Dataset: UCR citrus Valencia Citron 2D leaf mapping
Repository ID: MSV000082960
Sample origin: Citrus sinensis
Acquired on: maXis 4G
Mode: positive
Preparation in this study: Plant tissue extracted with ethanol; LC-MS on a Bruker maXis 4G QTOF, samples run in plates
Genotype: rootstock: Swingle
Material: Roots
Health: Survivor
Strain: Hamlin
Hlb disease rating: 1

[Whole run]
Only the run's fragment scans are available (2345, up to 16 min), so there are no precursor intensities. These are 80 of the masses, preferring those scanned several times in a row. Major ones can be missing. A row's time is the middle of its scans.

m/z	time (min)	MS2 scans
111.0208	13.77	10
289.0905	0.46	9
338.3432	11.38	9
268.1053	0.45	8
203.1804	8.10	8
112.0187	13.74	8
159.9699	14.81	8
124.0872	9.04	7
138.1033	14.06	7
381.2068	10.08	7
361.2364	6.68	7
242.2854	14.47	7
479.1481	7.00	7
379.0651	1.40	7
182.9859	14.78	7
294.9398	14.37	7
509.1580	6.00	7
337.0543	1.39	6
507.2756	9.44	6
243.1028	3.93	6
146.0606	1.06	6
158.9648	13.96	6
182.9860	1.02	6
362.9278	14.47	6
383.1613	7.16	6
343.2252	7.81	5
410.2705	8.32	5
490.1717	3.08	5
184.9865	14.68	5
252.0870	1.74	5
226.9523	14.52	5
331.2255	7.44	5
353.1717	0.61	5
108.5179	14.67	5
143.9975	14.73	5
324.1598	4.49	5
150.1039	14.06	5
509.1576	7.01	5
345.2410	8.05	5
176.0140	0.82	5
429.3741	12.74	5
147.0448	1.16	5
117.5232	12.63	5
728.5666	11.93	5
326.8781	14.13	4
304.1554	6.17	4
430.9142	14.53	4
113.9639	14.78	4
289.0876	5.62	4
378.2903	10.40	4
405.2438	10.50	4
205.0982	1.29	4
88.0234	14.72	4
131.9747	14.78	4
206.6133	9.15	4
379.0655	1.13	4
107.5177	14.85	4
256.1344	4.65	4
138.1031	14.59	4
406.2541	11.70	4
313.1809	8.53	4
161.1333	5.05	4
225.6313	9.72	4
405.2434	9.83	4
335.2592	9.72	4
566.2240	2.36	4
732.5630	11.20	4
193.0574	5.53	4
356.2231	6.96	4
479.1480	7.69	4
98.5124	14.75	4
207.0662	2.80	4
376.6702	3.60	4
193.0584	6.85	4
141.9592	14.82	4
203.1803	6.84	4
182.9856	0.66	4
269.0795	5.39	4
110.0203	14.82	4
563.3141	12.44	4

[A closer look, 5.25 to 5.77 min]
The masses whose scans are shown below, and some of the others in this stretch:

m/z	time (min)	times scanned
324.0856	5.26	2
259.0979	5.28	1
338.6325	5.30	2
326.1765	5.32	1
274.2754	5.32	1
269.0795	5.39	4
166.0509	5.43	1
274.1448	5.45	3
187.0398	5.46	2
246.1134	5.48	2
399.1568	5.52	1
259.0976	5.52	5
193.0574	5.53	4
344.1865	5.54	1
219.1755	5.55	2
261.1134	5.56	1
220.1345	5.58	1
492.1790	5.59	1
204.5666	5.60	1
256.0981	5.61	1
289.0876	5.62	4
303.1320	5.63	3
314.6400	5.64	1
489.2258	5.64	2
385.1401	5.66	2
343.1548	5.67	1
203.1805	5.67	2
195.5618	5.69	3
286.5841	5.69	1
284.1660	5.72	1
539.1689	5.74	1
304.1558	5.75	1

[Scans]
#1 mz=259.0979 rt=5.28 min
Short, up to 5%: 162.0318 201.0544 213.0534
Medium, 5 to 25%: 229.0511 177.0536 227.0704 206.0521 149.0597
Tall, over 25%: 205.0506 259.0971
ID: Level 3: related to the [M+H]+ ion of 4-hydroxy-2-(2-hydroxypropan-2-yl)-7-methyl-2,3-dihydrofuro[3,2-g]chromen-5-one, Cc1cc(=O)c2c(O)c3c(cc2o1)OC(C(C)(C)O)C3, with -H2O (-18.0106 Da). Ion formula C15H15O4+. The scaffold is a hypothesis.
Peak formulas, by exact mass:
  259.0971: precursor
  229.0511: C13H9O4+ (loss of C2H6)
  205.0506: C11H9O4+ (loss of C4H6)
  201.0544: C12H9O3+ (loss of C3H6O)

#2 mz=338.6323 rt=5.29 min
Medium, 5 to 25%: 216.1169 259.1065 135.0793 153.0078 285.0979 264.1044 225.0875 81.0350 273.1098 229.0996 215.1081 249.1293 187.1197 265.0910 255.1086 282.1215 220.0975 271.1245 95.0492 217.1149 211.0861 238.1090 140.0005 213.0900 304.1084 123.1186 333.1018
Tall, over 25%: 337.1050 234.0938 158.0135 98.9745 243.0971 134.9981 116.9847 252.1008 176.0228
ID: Low-mass fragments fit 123.1186 C9H15+, 81.0350 C5H5O+.

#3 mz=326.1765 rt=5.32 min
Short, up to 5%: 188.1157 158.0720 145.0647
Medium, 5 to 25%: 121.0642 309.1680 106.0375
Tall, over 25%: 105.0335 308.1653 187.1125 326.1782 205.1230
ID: Ion C20H24NO3+, likely [M+H]+ of C20H23NO3; structure open. Confidence 0.93.
Peak formulas, by exact mass:
  326.1782: precursor
  308.1653: C20H22NO2+ (loss of H2O)
  205.1230: C13H17O2+
  187.1125: C13H15O+
  121.0642: C8H9O+
  105.0335: C7H5O+

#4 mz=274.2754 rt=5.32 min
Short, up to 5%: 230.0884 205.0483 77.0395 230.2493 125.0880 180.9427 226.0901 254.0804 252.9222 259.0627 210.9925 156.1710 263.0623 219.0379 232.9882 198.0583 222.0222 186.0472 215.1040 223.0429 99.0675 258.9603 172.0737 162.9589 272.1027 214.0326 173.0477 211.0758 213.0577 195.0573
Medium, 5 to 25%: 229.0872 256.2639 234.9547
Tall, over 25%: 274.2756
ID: Tentative composition C16H36NO2+. A better scan would help confirm this.

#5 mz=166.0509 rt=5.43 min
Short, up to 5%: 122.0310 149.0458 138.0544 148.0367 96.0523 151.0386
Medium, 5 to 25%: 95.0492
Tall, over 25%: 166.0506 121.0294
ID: The ion is C8H8NO3+. Confidence 1.00.
Peak formulas, by exact mass:
  166.0506: precursor
  138.0544: C7H8NO2+ (loss of CO)
  121.0294: C7H5O2+ (loss of CH3NO)
  95.0492: C6H7O+ (loss of C2HNO2)

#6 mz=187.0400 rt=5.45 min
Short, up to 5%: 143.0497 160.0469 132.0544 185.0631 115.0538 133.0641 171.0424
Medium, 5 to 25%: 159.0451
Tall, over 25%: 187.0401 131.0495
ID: Ion C11H7O3+, likely [M+H]+ of C11H6O3; structure open. Confidence 0.96. Class: Coumarins and derivatives.
Peak formulas, by exact mass:
  187.0401: precursor
  159.0451: C10H7O2+ (loss of CO)
  143.0497: C10H7O+ (loss of CO2)
  131.0495: C9H7O+ (loss of C2O2)
  115.0538: C9H7+ (loss of C2O3)

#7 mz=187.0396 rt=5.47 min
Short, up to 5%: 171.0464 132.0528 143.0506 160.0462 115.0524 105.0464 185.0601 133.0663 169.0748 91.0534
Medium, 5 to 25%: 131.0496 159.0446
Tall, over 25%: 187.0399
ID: Ion C11H7O3+, likely [M+H]+ of C11H6O3; structure open. Confidence 0.96. Class: Coumarins and derivatives.
Peak formulas, by exact mass:
  187.0399: precursor
  159.0446: C10H7O2+ (loss of CO)
  143.0506: C10H7O+ (loss of CO2)
  131.0496: C9H7O+ (loss of C2O2)

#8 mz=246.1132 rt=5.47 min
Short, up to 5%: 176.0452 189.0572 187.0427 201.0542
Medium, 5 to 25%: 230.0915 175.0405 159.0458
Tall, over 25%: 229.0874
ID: The ion is C14H16NO3+. Confidence 1.00. Class: Coumarins and derivatives.
Peak formulas, by exact mass:
  229.0874: C14H13O3+ (loss of NH3)
  175.0405: C10H7O3+ (loss of C4H9N)
  159.0458: C10H7O2+ (loss of C4H9NO)
Chance of each structure:
  0.10 Seselin, CC1(C)C=Cc2c(ccc3ccc(=O)oc23)O1 as [M+NH4]+
  0.08 3-amino-2,2-dimethyl-3,4-dihydropyrano[3,2-g]chromen-8-one, CC1(C)Oc2cc3oc(=O)ccc3cc2CC1N as [M+H]+
  0.04 2,2-dimethylpyrano[3,2-h]chromen-9-one, CC1(C)C=Cc2ccc3ccc(=O)oc3c2O1 as [M+NH4]+
  0.03 angenomalin, C=C(C)C1Cc2c(ccc3ccc(=O)oc23)O1 as [M+NH4]+
  0.75 something else

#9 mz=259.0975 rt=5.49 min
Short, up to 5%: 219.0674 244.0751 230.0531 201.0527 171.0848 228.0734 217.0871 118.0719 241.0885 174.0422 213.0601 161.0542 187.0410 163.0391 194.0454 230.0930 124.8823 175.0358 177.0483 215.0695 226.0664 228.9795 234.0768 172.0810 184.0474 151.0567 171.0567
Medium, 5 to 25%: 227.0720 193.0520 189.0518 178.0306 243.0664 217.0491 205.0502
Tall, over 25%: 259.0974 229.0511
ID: The ion is C15H15O4+. Confidence 1.00.
Peak formulas, by exact mass:
  259.0974: precursor
  243.0664: C14H11O4+ (loss of CH4)
  241.0885: C15H13O3+ (loss of H2O)
  229.0511: C13H9O4+ (loss of C2H6)
  227.0720: C14H11O3+ (loss of CH4O)
  219.0674: C12H11O4+ (loss of C3H4)
  217.0871: C13H13O3+ (loss of C2H2O)
  217.0491: C12H9O4+ (loss of C3H6)
  215.0695: C13H11O3+ (loss of C2H4O)
  205.0502: C11H9O4+ (loss of C4H6)
  193.0520: C10H9O4+ (loss of C5H6)
  187.0410: C11H7O3+ (loss of C4H8O)
  163.0391: C9H7O3+ (loss of C6H8O)

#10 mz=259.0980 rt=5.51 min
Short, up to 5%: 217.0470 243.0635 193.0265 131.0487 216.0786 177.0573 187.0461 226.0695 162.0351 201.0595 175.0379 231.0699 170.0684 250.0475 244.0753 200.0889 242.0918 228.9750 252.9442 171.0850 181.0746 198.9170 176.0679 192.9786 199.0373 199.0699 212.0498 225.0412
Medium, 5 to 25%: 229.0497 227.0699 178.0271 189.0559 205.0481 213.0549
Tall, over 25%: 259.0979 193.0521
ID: The ion is C15H15O4+. Confidence 1.00.
Peak formulas, by exact mass:
  259.0979: precursor
  229.0497: C13H9O4+ (loss of C2H6)
  227.0699: C14H11O3+ (loss of CH4O)
  213.0549: C13H9O3+ (loss of C2H6O)
  193.0521: C10H9O4+ (loss of C5H6)
  189.0559: C11H9O3+ (loss of C4H6O)
  131.0487: C9H7O+

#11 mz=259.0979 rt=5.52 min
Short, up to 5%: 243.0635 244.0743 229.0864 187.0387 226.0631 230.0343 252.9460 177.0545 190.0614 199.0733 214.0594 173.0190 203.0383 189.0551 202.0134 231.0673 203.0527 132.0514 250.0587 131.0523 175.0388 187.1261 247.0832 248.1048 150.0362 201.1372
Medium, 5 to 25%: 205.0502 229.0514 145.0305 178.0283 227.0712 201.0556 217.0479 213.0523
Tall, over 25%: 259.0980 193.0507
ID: The ion is C15H15O4+. Confidence 1.00.
Peak formulas, by exact mass:
  259.0980: precursor
  231.0673: C13H11O4+ (loss of C2H4)
  229.0864: C14H13O3+ (loss of CH2O)
  229.0514: C13H9O4+ (loss of C2H6)
  227.0712: C14H11O3+ (loss of CH4O)
  205.0502: C11H9O4+ (loss of C4H6)
  201.0556: C12H9O3+ (loss of C3H6O)
  193.0507: C10H9O4+ (loss of C5H6)
  189.0551: C11H9O3+ (loss of C4H6O)
  187.0387: C11H7O3+ (loss of C4H8O)
  177.0545: C10H9O3+ (loss of C5H6O)
  175.0388: C10H7O3+ (loss of C5H8O)

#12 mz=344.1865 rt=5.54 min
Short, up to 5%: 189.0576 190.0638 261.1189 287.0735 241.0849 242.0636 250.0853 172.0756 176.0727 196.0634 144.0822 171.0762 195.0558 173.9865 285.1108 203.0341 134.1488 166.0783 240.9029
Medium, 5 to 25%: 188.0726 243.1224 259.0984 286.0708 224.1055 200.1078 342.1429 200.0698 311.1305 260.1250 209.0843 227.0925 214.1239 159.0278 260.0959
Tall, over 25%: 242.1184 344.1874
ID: The ion is C20H26NO4+. Confidence 1.00. Class: Quinolines and derivatives.
Peak formulas, by exact mass:
  344.1874: precursor
  259.0984: C15H15O4+ (loss of C5H11N)
  242.1184: C15H16NO2+
  241.0849: C15H13O3+
  214.1239: C14H16NO+
  200.1078: C13H14NO+
  200.0698: C12H10NO2+
  188.0726: C11H10NO2+

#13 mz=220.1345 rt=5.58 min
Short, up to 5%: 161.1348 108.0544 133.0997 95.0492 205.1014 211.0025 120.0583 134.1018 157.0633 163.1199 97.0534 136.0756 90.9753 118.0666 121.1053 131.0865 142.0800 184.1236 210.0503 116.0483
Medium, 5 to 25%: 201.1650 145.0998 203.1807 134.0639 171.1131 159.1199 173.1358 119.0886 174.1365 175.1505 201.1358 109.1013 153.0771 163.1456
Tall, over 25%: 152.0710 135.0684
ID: Tentative composition C13H18NO2+. A better scan would help confirm this. Confidence 0.82.
Peak formulas, by exact mass:
  152.0710: C8H10NO2+ (loss of C5H8)
  109.1013: C8H13+
  95.0492: C6H7O+

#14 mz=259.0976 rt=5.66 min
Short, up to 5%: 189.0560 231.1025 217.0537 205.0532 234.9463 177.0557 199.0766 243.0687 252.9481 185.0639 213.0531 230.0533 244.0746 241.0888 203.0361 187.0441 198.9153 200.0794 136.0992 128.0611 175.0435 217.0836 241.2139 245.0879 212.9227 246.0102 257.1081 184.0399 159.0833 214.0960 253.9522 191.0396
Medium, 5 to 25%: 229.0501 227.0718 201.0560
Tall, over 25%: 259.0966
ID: Ion C15H15O4+, likely [M+H]+ of C15H14O4; structure open. Confidence 0.90. Class: Coumarins and derivatives.
Peak formulas, by exact mass:
  259.0966: precursor
  241.0888: C15H13O3+ (loss of H2O)
  231.1025: C14H15O3+ (loss of CO)
  229.0501: C13H9O4+ (loss of C2H6)
  227.0718: C14H11O3+ (loss of CH4O)
  203.0361: C11H7O4+ (loss of C4H8)
  201.0560: C12H9O3+ (loss of C3H6O)
  199.0766: C13H11O2+ (loss of C2H4O2)
  189.0560: C11H9O3+ (loss of C4H6O)
  177.0557: C10H9O3+ (loss of C5H6O)
Chance of each structure for C15H14O4 [M+H]+:
  0.20 Xanthoxyletin, COc1c2c(cc3oc(=O)ccc13)OC(C)(C)C=C2
  0.13 Alloxanthoxyletin, COc1cc2oc(=O)ccc2c2c1C=CC(C)(C)O2
  0.09 5-Methoxyseselin, COc1cc2c(c3oc(=O)ccc13)C=CC(C)(C)O2
  0.05 5-methoxy-2,2-dimethylpyrano[3,2-h]chromen-9-one, COc1cc2ccc(=O)oc2c2c1C=CC(C)(C)O2
  0.53 something else

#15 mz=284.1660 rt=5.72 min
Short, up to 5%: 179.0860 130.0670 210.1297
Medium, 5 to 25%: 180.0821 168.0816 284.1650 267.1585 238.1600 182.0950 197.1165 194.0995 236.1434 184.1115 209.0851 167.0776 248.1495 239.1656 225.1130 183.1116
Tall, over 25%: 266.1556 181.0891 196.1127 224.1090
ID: Ion C18H22NO2+, likely [M+H]+ of C18H21NO2; structure open. Confidence 0.89.
Peak formulas, by exact mass:
  284.1650: precursor
  266.1556: C18H20NO+ (loss of H2O)
  238.1600: C17H20N+ (loss of CH2O2)
  236.1434: C17H18N+ (loss of CH4O2)
  224.1090: C15H14NO+ (loss of C3H8O)
  196.1127: C14H14N+ (loss of C4H8O2)
  184.1115: C13H14N+
  180.0821: C13H10N+
  179.0860: C14H11+
  168.0816: C12H10N+

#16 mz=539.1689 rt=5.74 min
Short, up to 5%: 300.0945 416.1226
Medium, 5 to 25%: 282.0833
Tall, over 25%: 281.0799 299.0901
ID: The ion is C30H28NaO8+. Confidence 0.99.

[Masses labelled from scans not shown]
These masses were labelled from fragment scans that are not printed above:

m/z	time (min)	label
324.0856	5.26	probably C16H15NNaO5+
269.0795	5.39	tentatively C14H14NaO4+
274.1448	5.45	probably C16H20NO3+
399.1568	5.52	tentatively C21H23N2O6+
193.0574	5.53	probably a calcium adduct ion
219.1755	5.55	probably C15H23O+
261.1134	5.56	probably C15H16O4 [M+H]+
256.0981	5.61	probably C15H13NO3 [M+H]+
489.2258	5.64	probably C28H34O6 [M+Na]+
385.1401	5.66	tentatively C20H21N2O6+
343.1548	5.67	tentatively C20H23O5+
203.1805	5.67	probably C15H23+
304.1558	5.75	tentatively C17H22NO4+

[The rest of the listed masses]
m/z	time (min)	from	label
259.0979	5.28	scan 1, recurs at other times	C15H15O4+ (perhaps background, or a peak's tail)
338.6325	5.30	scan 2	unlabelled
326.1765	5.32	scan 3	probably C20H23NO3 [M+H]+
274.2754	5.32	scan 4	tentatively C16H36NO2+
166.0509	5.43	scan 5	C8H8NO3+
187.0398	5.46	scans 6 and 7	probably C11H6O3 [M+H]+
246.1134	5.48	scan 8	C14H16NO3+
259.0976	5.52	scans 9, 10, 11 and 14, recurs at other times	probably C15H14O4 [M+H]+ (perhaps background, or a peak's tail)
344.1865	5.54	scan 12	C20H26NO4+
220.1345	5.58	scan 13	tentatively C13H18NO2+
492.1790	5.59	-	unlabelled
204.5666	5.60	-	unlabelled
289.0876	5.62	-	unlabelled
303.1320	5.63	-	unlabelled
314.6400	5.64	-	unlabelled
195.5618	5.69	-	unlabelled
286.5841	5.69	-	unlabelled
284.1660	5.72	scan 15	probably C18H21NO2 [M+H]+
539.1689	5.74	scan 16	C30H28NaO8+